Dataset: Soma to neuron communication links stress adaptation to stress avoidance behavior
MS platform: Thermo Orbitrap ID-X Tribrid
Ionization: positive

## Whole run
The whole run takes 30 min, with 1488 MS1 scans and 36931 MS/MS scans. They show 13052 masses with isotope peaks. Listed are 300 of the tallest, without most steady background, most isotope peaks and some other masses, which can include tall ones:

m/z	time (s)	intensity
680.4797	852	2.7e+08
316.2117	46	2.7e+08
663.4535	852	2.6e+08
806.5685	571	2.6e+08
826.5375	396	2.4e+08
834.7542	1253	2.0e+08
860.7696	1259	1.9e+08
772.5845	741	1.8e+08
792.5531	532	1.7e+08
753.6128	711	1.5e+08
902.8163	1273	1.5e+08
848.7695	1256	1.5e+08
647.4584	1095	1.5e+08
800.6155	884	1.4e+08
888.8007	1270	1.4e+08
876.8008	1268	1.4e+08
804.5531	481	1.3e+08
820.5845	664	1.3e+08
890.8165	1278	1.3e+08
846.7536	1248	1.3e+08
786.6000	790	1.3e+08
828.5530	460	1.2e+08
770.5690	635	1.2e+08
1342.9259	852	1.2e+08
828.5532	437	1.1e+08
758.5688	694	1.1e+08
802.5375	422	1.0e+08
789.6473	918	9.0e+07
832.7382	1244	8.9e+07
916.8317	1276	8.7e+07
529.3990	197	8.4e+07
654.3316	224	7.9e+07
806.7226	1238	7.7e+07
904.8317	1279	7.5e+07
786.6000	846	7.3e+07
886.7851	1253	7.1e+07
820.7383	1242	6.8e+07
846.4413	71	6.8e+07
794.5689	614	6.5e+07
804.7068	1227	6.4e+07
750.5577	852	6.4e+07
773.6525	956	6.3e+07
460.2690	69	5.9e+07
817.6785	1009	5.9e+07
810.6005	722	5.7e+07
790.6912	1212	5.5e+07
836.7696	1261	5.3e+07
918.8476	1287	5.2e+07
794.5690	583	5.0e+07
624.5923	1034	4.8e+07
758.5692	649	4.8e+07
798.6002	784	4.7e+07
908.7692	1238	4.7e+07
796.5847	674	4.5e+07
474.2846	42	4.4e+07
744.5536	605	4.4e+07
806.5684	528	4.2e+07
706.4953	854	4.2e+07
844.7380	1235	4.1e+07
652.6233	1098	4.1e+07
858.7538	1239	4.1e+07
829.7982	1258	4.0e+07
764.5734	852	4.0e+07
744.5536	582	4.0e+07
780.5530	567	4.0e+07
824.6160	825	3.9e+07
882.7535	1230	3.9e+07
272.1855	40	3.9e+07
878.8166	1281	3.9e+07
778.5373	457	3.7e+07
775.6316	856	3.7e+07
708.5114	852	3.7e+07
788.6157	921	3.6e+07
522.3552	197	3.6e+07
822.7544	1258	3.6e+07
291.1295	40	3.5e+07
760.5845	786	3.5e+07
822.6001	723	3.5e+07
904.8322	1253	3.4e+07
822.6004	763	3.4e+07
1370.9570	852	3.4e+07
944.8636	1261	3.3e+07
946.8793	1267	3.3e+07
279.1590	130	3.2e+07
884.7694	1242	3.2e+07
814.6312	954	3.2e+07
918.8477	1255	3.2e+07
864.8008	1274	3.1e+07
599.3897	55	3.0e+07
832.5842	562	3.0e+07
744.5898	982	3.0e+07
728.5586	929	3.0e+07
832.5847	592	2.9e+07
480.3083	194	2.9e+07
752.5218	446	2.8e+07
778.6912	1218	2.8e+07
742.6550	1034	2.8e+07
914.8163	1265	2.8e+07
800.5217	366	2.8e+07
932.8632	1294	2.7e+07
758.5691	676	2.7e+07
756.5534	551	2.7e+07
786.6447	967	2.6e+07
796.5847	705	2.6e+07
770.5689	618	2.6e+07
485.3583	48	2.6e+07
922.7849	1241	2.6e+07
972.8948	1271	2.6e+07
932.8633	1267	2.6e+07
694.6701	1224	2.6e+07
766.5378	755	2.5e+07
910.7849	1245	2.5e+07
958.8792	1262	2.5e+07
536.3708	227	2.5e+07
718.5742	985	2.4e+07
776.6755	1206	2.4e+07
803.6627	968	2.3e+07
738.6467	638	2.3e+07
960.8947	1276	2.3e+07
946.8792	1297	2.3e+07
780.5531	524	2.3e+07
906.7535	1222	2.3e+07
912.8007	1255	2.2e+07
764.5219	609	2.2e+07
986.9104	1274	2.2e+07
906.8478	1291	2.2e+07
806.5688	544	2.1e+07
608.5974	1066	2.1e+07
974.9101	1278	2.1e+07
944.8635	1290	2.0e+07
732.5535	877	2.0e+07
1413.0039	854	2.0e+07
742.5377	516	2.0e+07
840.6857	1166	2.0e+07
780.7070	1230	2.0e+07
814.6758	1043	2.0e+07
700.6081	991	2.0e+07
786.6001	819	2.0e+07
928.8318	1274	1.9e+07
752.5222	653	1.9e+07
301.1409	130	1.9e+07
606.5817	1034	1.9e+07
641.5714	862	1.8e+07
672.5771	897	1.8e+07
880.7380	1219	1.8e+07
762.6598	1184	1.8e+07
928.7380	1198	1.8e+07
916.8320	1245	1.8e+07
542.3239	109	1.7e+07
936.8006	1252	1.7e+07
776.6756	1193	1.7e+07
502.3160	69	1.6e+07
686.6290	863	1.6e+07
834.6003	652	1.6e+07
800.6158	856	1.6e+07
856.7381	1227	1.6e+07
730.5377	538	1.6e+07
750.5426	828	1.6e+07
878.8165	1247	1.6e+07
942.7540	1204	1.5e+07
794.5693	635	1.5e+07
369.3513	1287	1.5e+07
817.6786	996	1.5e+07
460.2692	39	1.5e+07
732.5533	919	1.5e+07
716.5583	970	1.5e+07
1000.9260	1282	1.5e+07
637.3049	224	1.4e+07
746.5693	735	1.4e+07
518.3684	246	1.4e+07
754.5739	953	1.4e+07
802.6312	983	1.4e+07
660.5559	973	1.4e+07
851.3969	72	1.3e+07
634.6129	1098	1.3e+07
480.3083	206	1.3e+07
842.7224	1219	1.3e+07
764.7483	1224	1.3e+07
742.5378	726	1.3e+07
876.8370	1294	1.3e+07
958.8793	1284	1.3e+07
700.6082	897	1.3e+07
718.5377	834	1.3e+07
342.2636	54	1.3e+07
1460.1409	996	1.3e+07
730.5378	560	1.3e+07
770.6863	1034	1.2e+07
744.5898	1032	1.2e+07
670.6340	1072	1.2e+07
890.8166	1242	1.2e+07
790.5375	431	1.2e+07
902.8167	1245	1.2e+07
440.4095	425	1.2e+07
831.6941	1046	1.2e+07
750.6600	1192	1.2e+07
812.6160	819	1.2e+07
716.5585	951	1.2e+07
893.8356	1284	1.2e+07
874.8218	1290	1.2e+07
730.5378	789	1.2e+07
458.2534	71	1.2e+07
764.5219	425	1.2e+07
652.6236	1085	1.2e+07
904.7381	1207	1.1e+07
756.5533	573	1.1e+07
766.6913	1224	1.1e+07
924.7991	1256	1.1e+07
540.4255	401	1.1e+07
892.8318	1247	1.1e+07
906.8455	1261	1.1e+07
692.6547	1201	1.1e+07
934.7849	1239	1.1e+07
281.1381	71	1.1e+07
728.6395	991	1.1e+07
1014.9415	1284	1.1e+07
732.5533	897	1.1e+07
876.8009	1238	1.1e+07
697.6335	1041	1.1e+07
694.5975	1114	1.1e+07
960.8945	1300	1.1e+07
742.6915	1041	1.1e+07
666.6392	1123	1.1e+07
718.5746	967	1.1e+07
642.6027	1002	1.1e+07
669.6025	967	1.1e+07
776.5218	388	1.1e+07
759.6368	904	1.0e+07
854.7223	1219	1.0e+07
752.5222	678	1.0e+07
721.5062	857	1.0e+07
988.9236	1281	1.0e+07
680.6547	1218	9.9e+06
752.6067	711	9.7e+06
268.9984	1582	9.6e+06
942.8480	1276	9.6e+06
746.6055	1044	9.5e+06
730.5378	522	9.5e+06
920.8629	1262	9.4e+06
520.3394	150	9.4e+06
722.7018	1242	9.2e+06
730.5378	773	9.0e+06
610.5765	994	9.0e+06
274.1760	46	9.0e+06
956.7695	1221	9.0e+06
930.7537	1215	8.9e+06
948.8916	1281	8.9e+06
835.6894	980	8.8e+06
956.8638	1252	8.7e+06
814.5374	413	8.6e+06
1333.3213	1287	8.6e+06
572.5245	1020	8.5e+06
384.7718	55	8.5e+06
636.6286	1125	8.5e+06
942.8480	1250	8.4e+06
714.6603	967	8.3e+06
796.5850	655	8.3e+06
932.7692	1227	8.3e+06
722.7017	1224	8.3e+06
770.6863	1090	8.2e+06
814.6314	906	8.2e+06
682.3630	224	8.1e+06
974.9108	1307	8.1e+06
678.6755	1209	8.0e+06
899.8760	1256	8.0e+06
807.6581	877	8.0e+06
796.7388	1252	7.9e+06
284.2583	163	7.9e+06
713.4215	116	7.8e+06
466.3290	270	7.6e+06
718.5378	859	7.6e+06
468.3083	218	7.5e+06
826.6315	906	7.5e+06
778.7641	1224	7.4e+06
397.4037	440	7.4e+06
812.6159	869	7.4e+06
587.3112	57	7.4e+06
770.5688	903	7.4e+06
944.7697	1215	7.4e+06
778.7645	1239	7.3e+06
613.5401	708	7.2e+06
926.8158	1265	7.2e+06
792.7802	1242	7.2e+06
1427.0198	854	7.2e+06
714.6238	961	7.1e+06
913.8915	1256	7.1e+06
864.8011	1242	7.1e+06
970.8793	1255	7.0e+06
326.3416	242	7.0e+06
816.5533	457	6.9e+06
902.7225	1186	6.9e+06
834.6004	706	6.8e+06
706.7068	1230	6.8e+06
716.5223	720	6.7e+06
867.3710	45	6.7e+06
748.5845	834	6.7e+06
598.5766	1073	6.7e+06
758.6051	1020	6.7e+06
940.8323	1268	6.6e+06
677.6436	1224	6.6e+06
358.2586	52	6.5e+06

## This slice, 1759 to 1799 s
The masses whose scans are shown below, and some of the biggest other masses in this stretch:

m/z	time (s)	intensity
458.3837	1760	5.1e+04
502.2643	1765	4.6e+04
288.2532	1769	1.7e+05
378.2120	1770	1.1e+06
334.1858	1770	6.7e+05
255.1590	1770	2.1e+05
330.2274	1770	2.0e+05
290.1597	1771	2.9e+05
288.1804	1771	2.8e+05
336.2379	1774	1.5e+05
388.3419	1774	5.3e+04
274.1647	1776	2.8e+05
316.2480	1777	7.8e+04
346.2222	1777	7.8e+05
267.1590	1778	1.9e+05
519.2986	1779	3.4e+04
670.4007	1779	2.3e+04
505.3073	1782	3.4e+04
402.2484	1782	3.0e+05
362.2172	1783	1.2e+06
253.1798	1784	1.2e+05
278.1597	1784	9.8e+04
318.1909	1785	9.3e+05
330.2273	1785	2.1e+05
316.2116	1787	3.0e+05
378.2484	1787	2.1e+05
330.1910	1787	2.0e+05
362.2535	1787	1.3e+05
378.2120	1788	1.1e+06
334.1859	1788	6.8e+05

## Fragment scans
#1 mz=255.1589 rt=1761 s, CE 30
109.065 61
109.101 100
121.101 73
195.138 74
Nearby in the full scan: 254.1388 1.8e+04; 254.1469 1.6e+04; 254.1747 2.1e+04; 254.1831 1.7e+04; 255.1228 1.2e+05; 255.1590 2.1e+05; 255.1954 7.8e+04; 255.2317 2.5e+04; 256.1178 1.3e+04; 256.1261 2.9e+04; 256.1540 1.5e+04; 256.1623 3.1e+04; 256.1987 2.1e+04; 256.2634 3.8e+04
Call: The ion is C14H23O4+. Confidence 0.93.
Ranked candidates for C14H22O4 [M+H]+: CC(=O)OCC1C(C)C=CC(C)C1COC(C)=O: 0.09; COC(=O)CC1(C)OCC2(CC=C(C)CC2)CO1: 0.03; something else: 0.88
Peak formulas, by exact mass: 195.138 = C12H19O2+ loss of C2H4O2; 121.101 = C9H13+; 109.101 = C8H13+; 109.065 = C7H9O+

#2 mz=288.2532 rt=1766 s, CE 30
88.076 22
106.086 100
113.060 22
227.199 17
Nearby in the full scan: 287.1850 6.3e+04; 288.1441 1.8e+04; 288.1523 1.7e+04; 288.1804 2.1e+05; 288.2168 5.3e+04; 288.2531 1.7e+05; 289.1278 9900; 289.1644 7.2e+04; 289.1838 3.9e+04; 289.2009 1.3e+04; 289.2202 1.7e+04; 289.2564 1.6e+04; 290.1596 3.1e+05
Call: [M+H]+ of C16H33NO3: Lauryl diethanolamide, CCCCCCCCCCCC(=O)N(CCO)CCO, or an isomer much like it. Confidence 0.98. Likely class: Fatty Acyls.
Ranked candidates for C16H33NO3 [M+H]+: Lauryl diethanolamide, CCCCCCCCCCCC(=O)N(CCO)CCO: 0.16; something else: 0.84
Peak formulas, by exact mass: 227.199 = C14H27O2+ loss of C2H7NO; 113.060 = C6H9O2+; 106.086 = C4H12NO2+; 88.076 = C4H10NO+

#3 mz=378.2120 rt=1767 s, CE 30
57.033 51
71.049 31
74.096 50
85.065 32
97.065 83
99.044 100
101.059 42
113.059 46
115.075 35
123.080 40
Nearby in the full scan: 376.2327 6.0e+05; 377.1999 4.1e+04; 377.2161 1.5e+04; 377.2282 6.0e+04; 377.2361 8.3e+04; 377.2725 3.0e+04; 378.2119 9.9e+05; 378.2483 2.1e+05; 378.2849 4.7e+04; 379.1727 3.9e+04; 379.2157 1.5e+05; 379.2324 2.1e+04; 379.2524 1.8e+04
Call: The ion is C17H32NO8+. Confidence 0.91.
Peak formulas, by exact mass: 123.080 = C8H11O+; 115.075 = C6H11O2+; 113.059 = C6H9O2+; 101.059 = C5H9O2+; 99.044 = C5H7O2+; 97.065 = C6H9O+; 85.065 = C5H9O+; 71.049 = C4H7O+; 57.033 = C3H5O+

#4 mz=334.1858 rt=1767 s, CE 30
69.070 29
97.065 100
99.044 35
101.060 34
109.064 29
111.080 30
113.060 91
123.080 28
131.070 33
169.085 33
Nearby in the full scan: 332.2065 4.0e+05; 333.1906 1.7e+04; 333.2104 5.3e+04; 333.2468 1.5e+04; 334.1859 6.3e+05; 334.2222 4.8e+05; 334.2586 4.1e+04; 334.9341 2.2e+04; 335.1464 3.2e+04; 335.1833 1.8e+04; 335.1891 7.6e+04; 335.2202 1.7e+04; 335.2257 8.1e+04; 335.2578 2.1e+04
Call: The ion is C15H28NO7+. Confidence 0.97.
Peak formulas, by exact mass: 169.085 = C9H13O3+; 131.070 = C6H11O3+; 123.080 = C8H11O+; 113.060 = C6H9O2+; 111.080 = C7H11O+; 109.064 = C7H9O+; 101.060 = C5H9O2+; 99.044 = C5H7O2+; 97.065 = C6H9O+; 69.070 = C5H9+

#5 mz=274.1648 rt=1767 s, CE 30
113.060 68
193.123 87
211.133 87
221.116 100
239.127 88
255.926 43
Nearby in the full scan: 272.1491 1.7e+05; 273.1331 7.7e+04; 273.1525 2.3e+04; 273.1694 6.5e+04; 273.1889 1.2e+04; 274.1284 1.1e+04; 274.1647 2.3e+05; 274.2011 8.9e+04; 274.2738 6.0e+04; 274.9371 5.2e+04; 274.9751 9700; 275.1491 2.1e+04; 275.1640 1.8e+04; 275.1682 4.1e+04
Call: Ion C13H24NO5+, likely [M+NH4]+ of C13H20O5; structure open. Confidence 0.98.
Peak formulas, by exact mass: 239.127 = C13H19O4+ loss of H2O + NH3; 221.116 = C13H17O3+ loss of 2 H2O + NH3; 211.133 = C12H19O3+ loss of CH5NO2; 193.123 = C12H17O2+; 113.060 = C6H9O2+

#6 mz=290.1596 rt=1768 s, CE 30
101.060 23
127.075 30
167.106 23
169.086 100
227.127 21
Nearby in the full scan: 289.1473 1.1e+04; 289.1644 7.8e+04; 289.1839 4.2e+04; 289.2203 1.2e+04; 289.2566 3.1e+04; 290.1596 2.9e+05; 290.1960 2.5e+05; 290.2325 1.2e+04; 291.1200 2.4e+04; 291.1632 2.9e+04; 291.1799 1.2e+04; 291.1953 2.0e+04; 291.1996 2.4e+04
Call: Ion C13H24NO6+, likely [M+NH4]+ of C13H20O6; structure open. Confidence 0.85.
Peak formulas, by exact mass: 227.127 = C12H19O4+ loss of CH5NO2; 169.086 = C9H13O3+; 167.106 = C10H15O2+; 127.075 = C7H11O2+; 101.060 = C5H9O2+

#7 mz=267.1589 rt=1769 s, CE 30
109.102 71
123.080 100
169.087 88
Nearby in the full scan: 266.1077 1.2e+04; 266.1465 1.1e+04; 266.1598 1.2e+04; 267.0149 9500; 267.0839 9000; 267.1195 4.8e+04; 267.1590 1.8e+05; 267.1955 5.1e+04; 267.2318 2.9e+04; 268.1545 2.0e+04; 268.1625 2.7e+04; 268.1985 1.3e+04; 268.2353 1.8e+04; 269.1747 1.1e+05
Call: The ion is C15H23O4+. Confidence 0.97.
Peak formulas, by exact mass: 123.080 = C8H11O+; 109.102 = C8H13+

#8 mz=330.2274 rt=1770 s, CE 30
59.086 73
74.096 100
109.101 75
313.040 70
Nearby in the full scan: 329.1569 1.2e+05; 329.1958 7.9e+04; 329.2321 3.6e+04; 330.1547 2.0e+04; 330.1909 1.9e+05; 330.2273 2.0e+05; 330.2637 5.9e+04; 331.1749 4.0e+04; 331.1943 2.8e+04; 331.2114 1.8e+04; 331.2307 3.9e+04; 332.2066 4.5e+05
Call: The ion is C17H32NO5+. Confidence 0.96.
Peak formulas, by exact mass: 109.101 = C8H13+; 74.096 = C4H12N+; 59.086 = C4H11+

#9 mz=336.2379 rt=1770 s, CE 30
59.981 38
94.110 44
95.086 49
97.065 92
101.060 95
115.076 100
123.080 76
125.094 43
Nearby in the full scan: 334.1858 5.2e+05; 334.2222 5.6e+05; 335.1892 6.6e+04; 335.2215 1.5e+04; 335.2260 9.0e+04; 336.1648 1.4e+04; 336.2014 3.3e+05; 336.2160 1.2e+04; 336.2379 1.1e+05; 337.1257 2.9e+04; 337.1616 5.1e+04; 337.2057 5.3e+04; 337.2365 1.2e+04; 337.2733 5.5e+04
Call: The ion is C16H34NO6+. Confidence 0.91.
Peak formulas, by exact mass: 123.080 = C8H11O+; 115.076 = C6H11O2+; 101.060 = C5H9O2+; 97.065 = C6H9O+; 95.086 = C7H11+

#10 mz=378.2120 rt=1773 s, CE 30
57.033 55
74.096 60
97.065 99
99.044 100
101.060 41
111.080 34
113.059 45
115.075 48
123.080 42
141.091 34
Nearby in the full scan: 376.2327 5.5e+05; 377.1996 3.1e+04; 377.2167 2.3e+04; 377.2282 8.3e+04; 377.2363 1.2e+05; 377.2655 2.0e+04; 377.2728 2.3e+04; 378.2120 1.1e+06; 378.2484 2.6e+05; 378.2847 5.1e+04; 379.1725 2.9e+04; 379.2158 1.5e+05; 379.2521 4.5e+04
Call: The ion is C17H32NO8+. Confidence 0.91.
Peak formulas, by exact mass: 141.091 = C8H13O2+; 123.080 = C8H11O+; 115.075 = C6H11O2+; 113.059 = C6H9O2+; 111.080 = C7H11O+; 101.060 = C5H9O2+; 99.044 = C5H7O2+; 97.065 = C6H9O+; 57.033 = C3H5O+

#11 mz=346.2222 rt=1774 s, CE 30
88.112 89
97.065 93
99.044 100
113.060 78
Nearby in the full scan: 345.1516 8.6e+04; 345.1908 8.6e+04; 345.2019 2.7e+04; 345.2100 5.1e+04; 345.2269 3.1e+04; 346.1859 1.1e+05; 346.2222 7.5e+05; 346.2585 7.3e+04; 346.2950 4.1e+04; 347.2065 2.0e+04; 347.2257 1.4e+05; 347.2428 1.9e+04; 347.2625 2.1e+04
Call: The ion is C17H32NO6+. Confidence 0.92.
Peak formulas, by exact mass: 113.060 = C6H9O2+; 99.044 = C5H7O2+; 97.065 = C6H9O+; 88.112 = C5H14N+

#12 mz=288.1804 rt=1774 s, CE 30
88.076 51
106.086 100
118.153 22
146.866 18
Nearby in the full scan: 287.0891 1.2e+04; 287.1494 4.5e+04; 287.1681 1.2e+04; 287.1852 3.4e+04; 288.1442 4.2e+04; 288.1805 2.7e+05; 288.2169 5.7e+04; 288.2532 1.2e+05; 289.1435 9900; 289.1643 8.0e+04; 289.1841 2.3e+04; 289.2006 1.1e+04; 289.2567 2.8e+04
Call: The ion is C14H26NO5+. Confidence 0.91.
Peak formulas, by exact mass: 106.086 = C4H12NO2+; 88.076 = C4H10NO+

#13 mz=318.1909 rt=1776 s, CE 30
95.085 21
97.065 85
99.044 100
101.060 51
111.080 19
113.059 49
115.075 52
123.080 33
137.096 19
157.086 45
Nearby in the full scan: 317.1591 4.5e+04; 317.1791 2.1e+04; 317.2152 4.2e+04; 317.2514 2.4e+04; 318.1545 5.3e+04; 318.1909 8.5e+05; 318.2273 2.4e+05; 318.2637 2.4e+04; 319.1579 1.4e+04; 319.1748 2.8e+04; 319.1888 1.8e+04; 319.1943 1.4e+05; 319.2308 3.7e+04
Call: The ion is C15H28NO6+. Confidence 0.94.
Peak formulas, by exact mass: 157.086 = C8H13O3+; 137.096 = C9H13O+; 123.080 = C8H11O+; 115.075 = C6H11O2+; 113.059 = C6H9O2+; 111.080 = C7H11O+; 101.060 = C5H9O2+; 99.044 = C5H7O2+; 97.065 = C6H9O+; 95.085 = C7H11+

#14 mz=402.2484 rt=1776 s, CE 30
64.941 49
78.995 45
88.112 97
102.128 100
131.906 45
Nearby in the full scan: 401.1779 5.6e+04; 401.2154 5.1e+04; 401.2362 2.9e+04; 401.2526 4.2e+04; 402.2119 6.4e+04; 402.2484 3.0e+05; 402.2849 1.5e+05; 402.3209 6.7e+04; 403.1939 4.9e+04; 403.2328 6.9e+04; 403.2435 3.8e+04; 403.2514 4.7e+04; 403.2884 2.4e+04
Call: The ion is C20H36NO7+. This ion alone may not settle the call. Confidence 0.91.
Peak formulas, by exact mass: 102.128 = C6H16N+; 88.112 = C5H14N+

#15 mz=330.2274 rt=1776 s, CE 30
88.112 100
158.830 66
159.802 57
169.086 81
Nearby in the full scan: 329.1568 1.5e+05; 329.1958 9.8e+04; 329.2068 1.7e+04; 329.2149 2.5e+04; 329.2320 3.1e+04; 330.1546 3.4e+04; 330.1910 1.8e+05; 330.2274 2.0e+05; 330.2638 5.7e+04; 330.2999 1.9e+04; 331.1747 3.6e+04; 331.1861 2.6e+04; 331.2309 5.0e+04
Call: The ion is C17H32NO5+. Confidence 1.00.
Peak formulas, by exact mass: 169.086 = C9H13O3+; 88.112 = C5H14N+

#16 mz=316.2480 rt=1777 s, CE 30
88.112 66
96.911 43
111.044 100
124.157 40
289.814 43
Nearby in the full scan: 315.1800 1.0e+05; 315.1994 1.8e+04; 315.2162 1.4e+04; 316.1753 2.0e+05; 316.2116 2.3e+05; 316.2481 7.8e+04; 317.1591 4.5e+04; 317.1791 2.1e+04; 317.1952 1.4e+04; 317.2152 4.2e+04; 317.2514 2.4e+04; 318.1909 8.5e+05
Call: The ion is C17H34NO4+. Confidence 0.93.
Peak formulas, by exact mass: 111.044 = C6H7O2+; 88.112 = C5H14N+

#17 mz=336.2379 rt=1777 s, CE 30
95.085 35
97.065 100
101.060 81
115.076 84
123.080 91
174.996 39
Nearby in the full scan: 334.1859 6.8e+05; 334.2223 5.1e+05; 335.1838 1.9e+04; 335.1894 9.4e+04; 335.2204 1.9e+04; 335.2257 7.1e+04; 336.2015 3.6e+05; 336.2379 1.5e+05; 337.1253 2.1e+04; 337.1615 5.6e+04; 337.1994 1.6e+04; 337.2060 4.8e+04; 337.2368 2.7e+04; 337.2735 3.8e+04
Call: The ion is C16H34NO6+. Confidence 0.91.
Peak formulas, by exact mass: 123.080 = C8H11O+; 115.076 = C6H11O2+; 101.060 = C5H9O2+; 97.065 = C6H9O+; 95.085 = C7H11+

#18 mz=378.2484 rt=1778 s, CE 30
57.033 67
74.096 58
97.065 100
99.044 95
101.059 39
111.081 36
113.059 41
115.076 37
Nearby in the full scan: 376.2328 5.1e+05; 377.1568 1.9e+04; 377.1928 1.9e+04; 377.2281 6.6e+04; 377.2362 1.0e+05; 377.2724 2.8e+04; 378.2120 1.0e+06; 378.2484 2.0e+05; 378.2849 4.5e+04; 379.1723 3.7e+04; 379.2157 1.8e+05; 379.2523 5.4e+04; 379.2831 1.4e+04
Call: The ion is C18H36NO7+. Confidence 0.90.
Peak formulas, by exact mass: 115.076 = C6H11O2+; 113.059 = C6H9O2+; 111.081 = C7H11O+; 101.059 = C5H9O2+; 99.044 = C5H7O2+; 97.065 = C6H9O+; 57.033 = C3H5O+

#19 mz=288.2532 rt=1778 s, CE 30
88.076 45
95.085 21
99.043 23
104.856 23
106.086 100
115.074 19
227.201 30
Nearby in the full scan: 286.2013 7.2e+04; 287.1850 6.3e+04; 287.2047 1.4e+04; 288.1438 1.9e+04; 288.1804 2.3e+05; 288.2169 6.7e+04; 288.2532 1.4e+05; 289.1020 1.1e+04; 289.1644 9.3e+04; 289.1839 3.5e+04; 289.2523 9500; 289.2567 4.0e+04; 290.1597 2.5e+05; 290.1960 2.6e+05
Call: [M+H]+ of C16H33NO3: Lauryl diethanolamide, CCCCCCCCCCCC(=O)N(CCO)CCO, or an isomer much like it. Confidence 0.95. Likely class: Fatty Acyls.
Ranked candidates for C16H33NO3 [M+H]+: Lauryl diethanolamide, CCCCCCCCCCCC(=O)N(CCO)CCO: 0.15; something else: 0.85
Peak formulas, by exact mass: 227.201 = C14H27O2+ loss of C2H7NO; 106.086 = C4H12NO2+; 99.043 = C5H7O2+; 95.085 = C7H11+; 88.076 = C4H10NO+

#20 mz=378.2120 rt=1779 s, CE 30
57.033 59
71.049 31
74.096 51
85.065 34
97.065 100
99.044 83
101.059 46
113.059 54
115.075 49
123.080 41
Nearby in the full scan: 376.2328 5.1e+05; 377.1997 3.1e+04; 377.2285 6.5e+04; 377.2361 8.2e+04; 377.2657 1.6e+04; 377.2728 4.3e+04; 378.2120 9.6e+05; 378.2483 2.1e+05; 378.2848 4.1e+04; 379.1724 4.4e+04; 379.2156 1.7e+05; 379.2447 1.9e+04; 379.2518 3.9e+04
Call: The ion is C17H32NO8+. Confidence 0.91.
Peak formulas, by exact mass: 123.080 = C8H11O+; 115.075 = C6H11O2+; 113.059 = C6H9O2+; 101.059 = C5H9O2+; 99.044 = C5H7O2+; 97.065 = C6H9O+; 85.065 = C5H9O+; 71.049 = C4H7O+; 57.033 = C3H5O+

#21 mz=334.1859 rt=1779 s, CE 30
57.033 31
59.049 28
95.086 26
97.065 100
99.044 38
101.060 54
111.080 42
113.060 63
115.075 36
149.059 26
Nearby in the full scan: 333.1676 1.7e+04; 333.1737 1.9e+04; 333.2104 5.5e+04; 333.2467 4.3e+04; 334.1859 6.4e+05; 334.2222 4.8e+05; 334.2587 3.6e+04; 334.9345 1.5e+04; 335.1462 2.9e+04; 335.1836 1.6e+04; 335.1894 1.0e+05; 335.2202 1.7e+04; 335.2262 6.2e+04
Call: Best ion formula, uncertain: C15H28NO7+. Confidence 0.69.
Peak formulas, by exact mass: 149.059 = C9H9O2+; 115.075 = C6H11O2+; 113.060 = C6H9O2+; 111.080 = C7H11O+; 101.060 = C5H9O2+; 99.044 = C5H7O2+; 97.065 = C6H9O+; 95.086 = C7H11+; 59.049 = C3H7O+; 57.033 = C3H5O+

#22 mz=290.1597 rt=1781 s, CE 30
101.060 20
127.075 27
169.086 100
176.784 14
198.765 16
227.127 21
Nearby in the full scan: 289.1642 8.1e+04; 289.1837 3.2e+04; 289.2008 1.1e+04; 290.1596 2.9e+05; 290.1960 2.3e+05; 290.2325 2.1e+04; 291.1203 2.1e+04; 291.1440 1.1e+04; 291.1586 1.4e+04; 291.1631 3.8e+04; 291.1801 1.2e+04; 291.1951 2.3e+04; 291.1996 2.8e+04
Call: The ion is C13H24NO6+. Confidence 0.95.
Peak formulas, by exact mass: 227.127 = C12H19O4+ loss of CH5NO2; 169.086 = C9H13O3+; 127.075 = C7H11O2+; 101.060 = C5H9O2+

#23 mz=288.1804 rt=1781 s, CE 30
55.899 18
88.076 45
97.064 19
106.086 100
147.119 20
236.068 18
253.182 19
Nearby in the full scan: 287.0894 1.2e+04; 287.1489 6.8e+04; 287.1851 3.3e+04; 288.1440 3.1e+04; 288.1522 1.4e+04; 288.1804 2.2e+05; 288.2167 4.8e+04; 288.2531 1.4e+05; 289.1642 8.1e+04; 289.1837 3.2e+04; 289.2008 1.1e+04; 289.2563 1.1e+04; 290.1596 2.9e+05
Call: The ion is C14H26NO5+. Confidence 0.97.
Peak formulas, by exact mass: 106.086 = C4H12NO2+; 97.064 = C6H9O+; 88.076 = C4H10NO+

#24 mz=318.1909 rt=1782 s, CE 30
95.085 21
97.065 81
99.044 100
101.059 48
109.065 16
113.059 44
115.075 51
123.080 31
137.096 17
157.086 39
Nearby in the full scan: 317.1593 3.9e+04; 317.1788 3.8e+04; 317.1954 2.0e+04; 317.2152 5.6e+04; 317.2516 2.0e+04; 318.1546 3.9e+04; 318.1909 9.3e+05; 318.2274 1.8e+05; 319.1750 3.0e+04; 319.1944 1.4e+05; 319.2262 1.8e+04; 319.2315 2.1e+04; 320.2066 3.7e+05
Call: The ion is C15H28NO6+. Confidence 0.94.
Peak formulas, by exact mass: 157.086 = C8H13O3+; 137.096 = C9H13O+; 123.080 = C8H11O+; 115.075 = C6H11O2+; 113.059 = C6H9O2+; 109.065 = C7H9O+; 101.059 = C5H9O2+; 99.044 = C5H7O2+; 97.065 = C6H9O+; 95.085 = C7H11+

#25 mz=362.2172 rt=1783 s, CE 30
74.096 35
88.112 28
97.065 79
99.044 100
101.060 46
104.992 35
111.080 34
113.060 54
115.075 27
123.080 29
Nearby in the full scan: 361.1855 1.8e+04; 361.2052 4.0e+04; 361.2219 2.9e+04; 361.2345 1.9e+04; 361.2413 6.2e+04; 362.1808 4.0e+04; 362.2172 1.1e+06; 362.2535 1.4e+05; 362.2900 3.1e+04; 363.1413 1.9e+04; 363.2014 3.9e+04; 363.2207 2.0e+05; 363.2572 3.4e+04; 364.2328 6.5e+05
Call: The ion is C17H32NO7+. Confidence 0.98.
Peak formulas, by exact mass: 123.080 = C8H11O+; 115.075 = C6H11O2+; 113.060 = C6H9O2+; 111.080 = C7H11O+; 101.060 = C5H9O2+; 99.044 = C5H7O2+; 97.065 = C6H9O+

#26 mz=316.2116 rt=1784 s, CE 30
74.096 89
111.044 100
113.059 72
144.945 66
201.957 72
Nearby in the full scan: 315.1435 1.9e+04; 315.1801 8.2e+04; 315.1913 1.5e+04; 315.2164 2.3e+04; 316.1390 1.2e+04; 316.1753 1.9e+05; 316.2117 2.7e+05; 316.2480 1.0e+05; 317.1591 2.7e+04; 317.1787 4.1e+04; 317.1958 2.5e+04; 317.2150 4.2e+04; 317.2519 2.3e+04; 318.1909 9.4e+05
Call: The ion is C16H30NO5+. Confidence 0.95.
Peak formulas, by exact mass: 113.059 = C6H9O2+; 111.044 = C6H7O2+; 74.096 = C4H12N+

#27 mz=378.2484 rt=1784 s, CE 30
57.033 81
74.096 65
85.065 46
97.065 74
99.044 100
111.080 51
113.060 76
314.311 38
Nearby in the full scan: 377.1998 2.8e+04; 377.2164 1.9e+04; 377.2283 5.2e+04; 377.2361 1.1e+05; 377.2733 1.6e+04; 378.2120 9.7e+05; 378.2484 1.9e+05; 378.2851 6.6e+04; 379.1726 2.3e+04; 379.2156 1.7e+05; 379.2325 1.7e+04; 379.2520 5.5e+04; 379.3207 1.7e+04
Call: The ion is C18H36NO7+. Confidence 0.90.
Peak formulas, by exact mass: 113.060 = C6H9O2+; 111.080 = C7H11O+; 99.044 = C5H7O2+; 97.065 = C6H9O+; 85.065 = C5H9O+; 57.033 = C3H5O+

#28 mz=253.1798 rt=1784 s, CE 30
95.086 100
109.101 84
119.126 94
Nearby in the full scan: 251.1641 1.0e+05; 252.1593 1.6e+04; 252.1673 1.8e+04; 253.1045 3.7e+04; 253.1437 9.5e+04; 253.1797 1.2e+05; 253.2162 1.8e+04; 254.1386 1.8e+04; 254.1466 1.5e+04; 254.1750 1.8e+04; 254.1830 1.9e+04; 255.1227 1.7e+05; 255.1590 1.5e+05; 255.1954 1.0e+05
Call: The ion is C15H25O3+. Confidence 0.98.
Peak formulas, by exact mass: 109.101 = C8H13+; 95.086 = C7H11+

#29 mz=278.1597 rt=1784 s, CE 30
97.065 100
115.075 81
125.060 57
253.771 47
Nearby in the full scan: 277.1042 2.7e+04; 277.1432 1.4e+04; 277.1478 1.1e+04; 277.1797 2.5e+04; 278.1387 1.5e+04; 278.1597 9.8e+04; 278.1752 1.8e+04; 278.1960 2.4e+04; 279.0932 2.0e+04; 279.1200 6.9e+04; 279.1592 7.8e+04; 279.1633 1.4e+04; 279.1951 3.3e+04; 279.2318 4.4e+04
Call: The ion is C12H24NO6+. Confidence 0.94.
Ranked candidates for C12H23NO6 [M+H]+: O=C(O)CCCCCN1CC(O)C(O)C(O)C1CO: 0.18; something else: 0.82
Peak formulas, by exact mass: 125.060 = C7H9O2+; 115.075 = C6H11O2+; 97.065 = C6H9O+

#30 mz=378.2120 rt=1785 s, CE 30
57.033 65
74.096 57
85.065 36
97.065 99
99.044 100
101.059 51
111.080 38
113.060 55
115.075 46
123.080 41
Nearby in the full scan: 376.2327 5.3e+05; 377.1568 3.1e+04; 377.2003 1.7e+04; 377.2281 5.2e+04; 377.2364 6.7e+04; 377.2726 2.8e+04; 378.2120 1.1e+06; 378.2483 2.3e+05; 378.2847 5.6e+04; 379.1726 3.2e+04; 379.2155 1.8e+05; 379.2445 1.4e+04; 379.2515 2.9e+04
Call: The ion is C17H32NO8+. Confidence 0.91.
Peak formulas, by exact mass: 123.080 = C8H11O+; 115.075 = C6H11O2+; 113.060 = C6H9O2+; 111.080 = C7H11O+; 101.059 = C5H9O2+; 99.044 = C5H7O2+; 97.065 = C6H9O+; 85.065 = C5H9O+; 57.033 = C3H5O+

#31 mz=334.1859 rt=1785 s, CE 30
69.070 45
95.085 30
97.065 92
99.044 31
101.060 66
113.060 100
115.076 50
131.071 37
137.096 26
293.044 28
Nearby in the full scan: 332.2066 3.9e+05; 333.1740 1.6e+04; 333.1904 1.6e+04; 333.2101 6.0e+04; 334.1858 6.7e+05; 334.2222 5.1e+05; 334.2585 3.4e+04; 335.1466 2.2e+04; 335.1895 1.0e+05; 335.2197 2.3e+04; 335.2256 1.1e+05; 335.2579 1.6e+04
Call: The ion is C15H28NO7+. Confidence 0.97.
Peak formulas, by exact mass: 137.096 = C9H13O+; 131.071 = C6H11O3+; 115.076 = C6H11O2+; 113.060 = C6H9O2+; 101.060 = C5H9O2+; 99.044 = C5H7O2+; 97.065 = C6H9O+; 95.085 = C7H11+; 69.070 = C5H9+

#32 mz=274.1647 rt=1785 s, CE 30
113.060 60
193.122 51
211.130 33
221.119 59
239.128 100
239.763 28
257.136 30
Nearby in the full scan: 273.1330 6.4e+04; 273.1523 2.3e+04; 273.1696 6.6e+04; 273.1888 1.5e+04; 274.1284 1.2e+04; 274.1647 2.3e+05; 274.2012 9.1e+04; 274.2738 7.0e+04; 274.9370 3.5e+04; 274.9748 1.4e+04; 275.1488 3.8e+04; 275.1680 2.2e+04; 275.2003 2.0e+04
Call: Ion C13H24NO5+, likely [M+NH4]+ of C13H20O5; structure open. Confidence 0.99.
Peak formulas, by exact mass: 239.128 = C13H19O4+ loss of H2O + NH3; 193.122 = C12H17O2+; 113.060 = C6H9O2+

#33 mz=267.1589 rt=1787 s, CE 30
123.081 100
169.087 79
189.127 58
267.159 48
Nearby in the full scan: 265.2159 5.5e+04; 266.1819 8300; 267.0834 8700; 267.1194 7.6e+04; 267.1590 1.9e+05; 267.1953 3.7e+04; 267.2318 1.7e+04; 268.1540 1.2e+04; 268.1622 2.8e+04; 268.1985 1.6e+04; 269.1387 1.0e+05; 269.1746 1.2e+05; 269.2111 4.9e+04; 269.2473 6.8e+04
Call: The ion is C15H23O4+. Confidence 0.99.
Ranked candidates for C15H22O4 [M+H]+: CCC1C2=C(CC(C)(C)CC2=O)OC1(C)C(=O)OC: 0.09; COC(=O)C1CC=CC1C1COC2(CCCCC2)O1: 0.06; CC(=O)OCC1CC2OC1C1C3OC(C(C)C3C)C21: 0.03; something else: 0.82
Peak formulas, by exact mass: 267.159 = C15H23O4+ precursor; 189.127 = C13H17O+ loss of C2H6O3; 123.081 = C8H11O+

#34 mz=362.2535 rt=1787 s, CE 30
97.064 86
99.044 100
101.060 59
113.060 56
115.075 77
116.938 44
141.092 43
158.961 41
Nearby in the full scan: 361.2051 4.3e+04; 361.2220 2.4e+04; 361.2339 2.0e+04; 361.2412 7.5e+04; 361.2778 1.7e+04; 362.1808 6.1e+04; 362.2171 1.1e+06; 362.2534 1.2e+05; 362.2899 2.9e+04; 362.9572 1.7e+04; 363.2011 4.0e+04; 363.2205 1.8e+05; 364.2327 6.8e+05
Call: The ion is C18H36NO6+. Confidence 0.92.
Peak formulas, by exact mass: 141.092 = C8H13O2+; 115.075 = C6H11O2+; 113.060 = C6H9O2+; 101.060 = C5H9O2+; 99.044 = C5H7O2+; 97.064 = C6H9O+

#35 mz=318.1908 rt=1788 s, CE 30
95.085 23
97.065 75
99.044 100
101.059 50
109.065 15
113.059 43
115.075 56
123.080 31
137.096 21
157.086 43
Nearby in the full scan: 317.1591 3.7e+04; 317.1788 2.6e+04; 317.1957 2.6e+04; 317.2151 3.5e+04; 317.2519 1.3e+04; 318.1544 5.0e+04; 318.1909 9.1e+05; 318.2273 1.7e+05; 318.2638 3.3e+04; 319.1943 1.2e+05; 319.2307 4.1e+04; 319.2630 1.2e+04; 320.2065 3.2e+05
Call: The ion is C15H28NO6+. Confidence 0.94.
Peak formulas, by exact mass: 157.086 = C8H13O3+; 137.096 = C9H13O+; 123.080 = C8H11O+; 115.075 = C6H11O2+; 113.059 = C6H9O2+; 109.065 = C7H9O+; 101.059 = C5H9O2+; 99.044 = C5H7O2+; 97.065 = C6H9O+; 95.085 = C7H11+

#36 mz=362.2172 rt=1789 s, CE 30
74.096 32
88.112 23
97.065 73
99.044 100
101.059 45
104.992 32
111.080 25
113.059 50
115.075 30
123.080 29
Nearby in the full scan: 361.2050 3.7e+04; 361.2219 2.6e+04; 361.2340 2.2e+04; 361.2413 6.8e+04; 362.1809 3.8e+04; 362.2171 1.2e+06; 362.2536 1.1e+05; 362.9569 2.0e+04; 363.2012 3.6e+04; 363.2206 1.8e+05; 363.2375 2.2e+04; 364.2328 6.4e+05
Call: The ion is C17H32NO7+. Confidence 0.97.
Peak formulas, by exact mass: 123.080 = C8H11O+; 115.075 = C6H11O2+; 113.059 = C6H9O2+; 111.080 = C7H11O+; 101.059 = C5H9O2+; 99.044 = C5H7O2+; 97.065 = C6H9O+

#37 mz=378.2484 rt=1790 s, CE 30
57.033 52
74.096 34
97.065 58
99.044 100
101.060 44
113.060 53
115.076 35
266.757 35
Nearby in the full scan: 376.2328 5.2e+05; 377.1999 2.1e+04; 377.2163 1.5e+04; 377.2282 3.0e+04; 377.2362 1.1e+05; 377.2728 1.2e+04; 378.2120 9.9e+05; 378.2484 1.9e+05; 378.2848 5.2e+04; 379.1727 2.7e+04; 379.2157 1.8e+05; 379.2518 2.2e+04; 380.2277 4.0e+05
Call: The ion is C18H36NO7+. Confidence 0.90.
Peak formulas, by exact mass: 115.076 = C6H11O2+; 113.060 = C6H9O2+; 101.060 = C5H9O2+; 99.044 = C5H7O2+; 97.065 = C6H9O+; 57.033 = C3H5O+

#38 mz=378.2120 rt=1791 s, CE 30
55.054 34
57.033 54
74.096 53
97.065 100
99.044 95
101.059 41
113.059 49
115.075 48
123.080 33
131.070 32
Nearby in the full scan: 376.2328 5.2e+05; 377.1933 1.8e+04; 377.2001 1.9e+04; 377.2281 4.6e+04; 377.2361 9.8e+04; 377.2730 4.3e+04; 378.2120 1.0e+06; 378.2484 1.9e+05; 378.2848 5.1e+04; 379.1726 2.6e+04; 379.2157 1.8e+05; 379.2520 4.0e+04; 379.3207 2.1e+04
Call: The ion is C17H32NO8+. Confidence 0.91.
Peak formulas, by exact mass: 131.070 = C6H11O3+; 123.080 = C8H11O+; 115.075 = C6H11O2+; 113.059 = C6H9O2+; 101.059 = C5H9O2+; 99.044 = C5H7O2+; 97.065 = C6H9O+; 57.033 = C3H5O+; 55.054 = C4H7+

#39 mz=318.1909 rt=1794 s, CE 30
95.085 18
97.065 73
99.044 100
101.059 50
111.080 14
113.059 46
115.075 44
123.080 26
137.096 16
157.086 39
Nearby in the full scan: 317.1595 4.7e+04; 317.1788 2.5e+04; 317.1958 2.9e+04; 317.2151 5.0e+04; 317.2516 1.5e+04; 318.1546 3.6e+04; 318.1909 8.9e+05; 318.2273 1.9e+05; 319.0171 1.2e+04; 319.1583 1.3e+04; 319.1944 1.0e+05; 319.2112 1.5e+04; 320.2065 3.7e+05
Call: The ion is C15H28NO6+. Confidence 0.97.
Peak formulas, by exact mass: 157.086 = C8H13O3+; 137.096 = C9H13O+; 123.080 = C8H11O+; 115.075 = C6H11O2+; 113.059 = C6H9O2+; 111.080 = C7H11O+; 101.059 = C5H9O2+; 99.044 = C5H7O2+; 97.065 = C6H9O+; 95.085 = C7H11+

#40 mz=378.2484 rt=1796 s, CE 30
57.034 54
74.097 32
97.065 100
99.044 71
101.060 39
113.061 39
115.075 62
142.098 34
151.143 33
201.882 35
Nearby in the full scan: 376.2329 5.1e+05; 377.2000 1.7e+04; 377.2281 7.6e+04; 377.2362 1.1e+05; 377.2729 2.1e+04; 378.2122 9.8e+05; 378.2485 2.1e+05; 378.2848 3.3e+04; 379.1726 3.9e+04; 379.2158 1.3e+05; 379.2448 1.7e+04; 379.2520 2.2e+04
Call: The ion is C18H36NO7+. Confidence 0.90.
Peak formulas, by exact mass: 115.075 = C6H11O2+; 101.060 = C5H9O2+; 99.044 = C5H7O2+; 97.065 = C6H9O+; 57.034 = C3H5O+

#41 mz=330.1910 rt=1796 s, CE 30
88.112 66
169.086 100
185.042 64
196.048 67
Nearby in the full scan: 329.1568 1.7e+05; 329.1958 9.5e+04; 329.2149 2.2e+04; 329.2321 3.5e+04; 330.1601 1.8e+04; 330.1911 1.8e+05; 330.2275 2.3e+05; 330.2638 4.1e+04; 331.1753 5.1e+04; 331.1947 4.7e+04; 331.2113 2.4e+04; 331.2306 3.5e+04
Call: The ion is C16H28NO6+. Confidence 0.91.
Peak formulas, by exact mass: 169.086 = C9H13O3+; 88.112 = C5H14N+

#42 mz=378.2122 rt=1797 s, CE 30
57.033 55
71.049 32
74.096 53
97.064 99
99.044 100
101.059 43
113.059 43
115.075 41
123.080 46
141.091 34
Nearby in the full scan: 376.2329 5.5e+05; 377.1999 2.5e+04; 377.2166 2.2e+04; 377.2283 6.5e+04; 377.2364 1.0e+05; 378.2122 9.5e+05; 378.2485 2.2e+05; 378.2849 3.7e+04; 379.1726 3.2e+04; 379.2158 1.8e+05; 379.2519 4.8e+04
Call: The ion is C17H32NO8+. Confidence 0.91.
Peak formulas, by exact mass: 141.091 = C8H13O2+; 123.080 = C8H11O+; 115.075 = C6H11O2+; 113.059 = C6H9O2+; 101.059 = C5H9O2+; 99.044 = C5H7O2+; 97.064 = C6H9O+; 71.049 = C4H7O+; 57.033 = C3H5O+

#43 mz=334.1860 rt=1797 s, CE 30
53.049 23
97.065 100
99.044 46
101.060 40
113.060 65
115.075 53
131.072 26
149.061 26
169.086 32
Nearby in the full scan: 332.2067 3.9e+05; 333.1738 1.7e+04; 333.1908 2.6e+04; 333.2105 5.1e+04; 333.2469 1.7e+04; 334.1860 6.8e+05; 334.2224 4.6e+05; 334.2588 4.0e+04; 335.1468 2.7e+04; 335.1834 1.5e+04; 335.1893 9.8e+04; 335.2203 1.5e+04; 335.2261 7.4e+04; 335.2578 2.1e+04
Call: The ion is C15H28NO7+. Confidence 0.97.
Peak formulas, by exact mass: 169.086 = C9H13O3+; 115.075 = C6H11O2+; 113.060 = C6H9O2+; 101.060 = C5H9O2+; 99.044 = C5H7O2+; 97.065 = C6H9O+

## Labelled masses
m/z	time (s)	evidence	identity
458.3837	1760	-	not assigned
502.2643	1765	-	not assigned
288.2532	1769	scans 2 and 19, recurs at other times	Lauryl diethanolamide or an isomer, C16H33NO3 [M+H]+, usually a lab contaminant (perhaps background, or a peak's tail)
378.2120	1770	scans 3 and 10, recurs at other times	C17H32NO8+ (perhaps background, or a peak's tail)
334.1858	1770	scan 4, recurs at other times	C15H28NO7+ (perhaps background, or a peak's tail)
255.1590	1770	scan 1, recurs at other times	C14H23O4+ (perhaps background, or a peak's tail)
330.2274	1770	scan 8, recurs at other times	C17H32NO5+ (perhaps background, or a peak's tail)
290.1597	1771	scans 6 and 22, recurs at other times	probably C13H20O6 [M+NH4]+ (perhaps background, or a peak's tail)
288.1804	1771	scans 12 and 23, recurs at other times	C14H26NO5+ (perhaps background, or a peak's tail)
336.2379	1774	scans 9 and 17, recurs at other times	C16H34NO6+ (perhaps background, or a peak's tail)
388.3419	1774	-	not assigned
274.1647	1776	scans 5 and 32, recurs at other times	probably C13H20O5 [M+NH4]+ (perhaps background, or a peak's tail)
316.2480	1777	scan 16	C17H34NO4+
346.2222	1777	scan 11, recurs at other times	C17H32NO6+ (perhaps background, or a peak's tail)
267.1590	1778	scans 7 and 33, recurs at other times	C15H23O4+ (perhaps background, or a peak's tail)
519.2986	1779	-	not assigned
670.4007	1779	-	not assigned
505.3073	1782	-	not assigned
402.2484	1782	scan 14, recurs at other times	probably C20H36NO7+ (perhaps background, or a peak's tail)
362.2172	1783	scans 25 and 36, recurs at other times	C17H32NO7+ (perhaps background, or a peak's tail)
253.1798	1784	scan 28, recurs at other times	C15H25O3+ (perhaps background, or a peak's tail)
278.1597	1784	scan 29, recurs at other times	C12H24NO6+ (perhaps background, or a peak's tail)
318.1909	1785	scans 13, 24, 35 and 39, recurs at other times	C15H28NO6+ (perhaps background, or a peak's tail)
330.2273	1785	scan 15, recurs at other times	C17H32NO5+ (perhaps background, or a peak's tail)
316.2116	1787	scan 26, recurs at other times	C16H30NO5+ (perhaps background, or a peak's tail)
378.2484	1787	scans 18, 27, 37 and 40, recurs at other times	C18H36NO7+ (perhaps background, or a peak's tail)
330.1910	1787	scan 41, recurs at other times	C16H28NO6+ (perhaps background, or a peak's tail)
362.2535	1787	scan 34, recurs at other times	C18H36NO6+ (perhaps background, or a peak's tail)
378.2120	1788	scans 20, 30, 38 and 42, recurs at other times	C17H32NO8+ (perhaps background, or a peak's tail)
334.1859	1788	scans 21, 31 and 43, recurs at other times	tentatively C15H28NO7+ (perhaps background, or a peak's tail)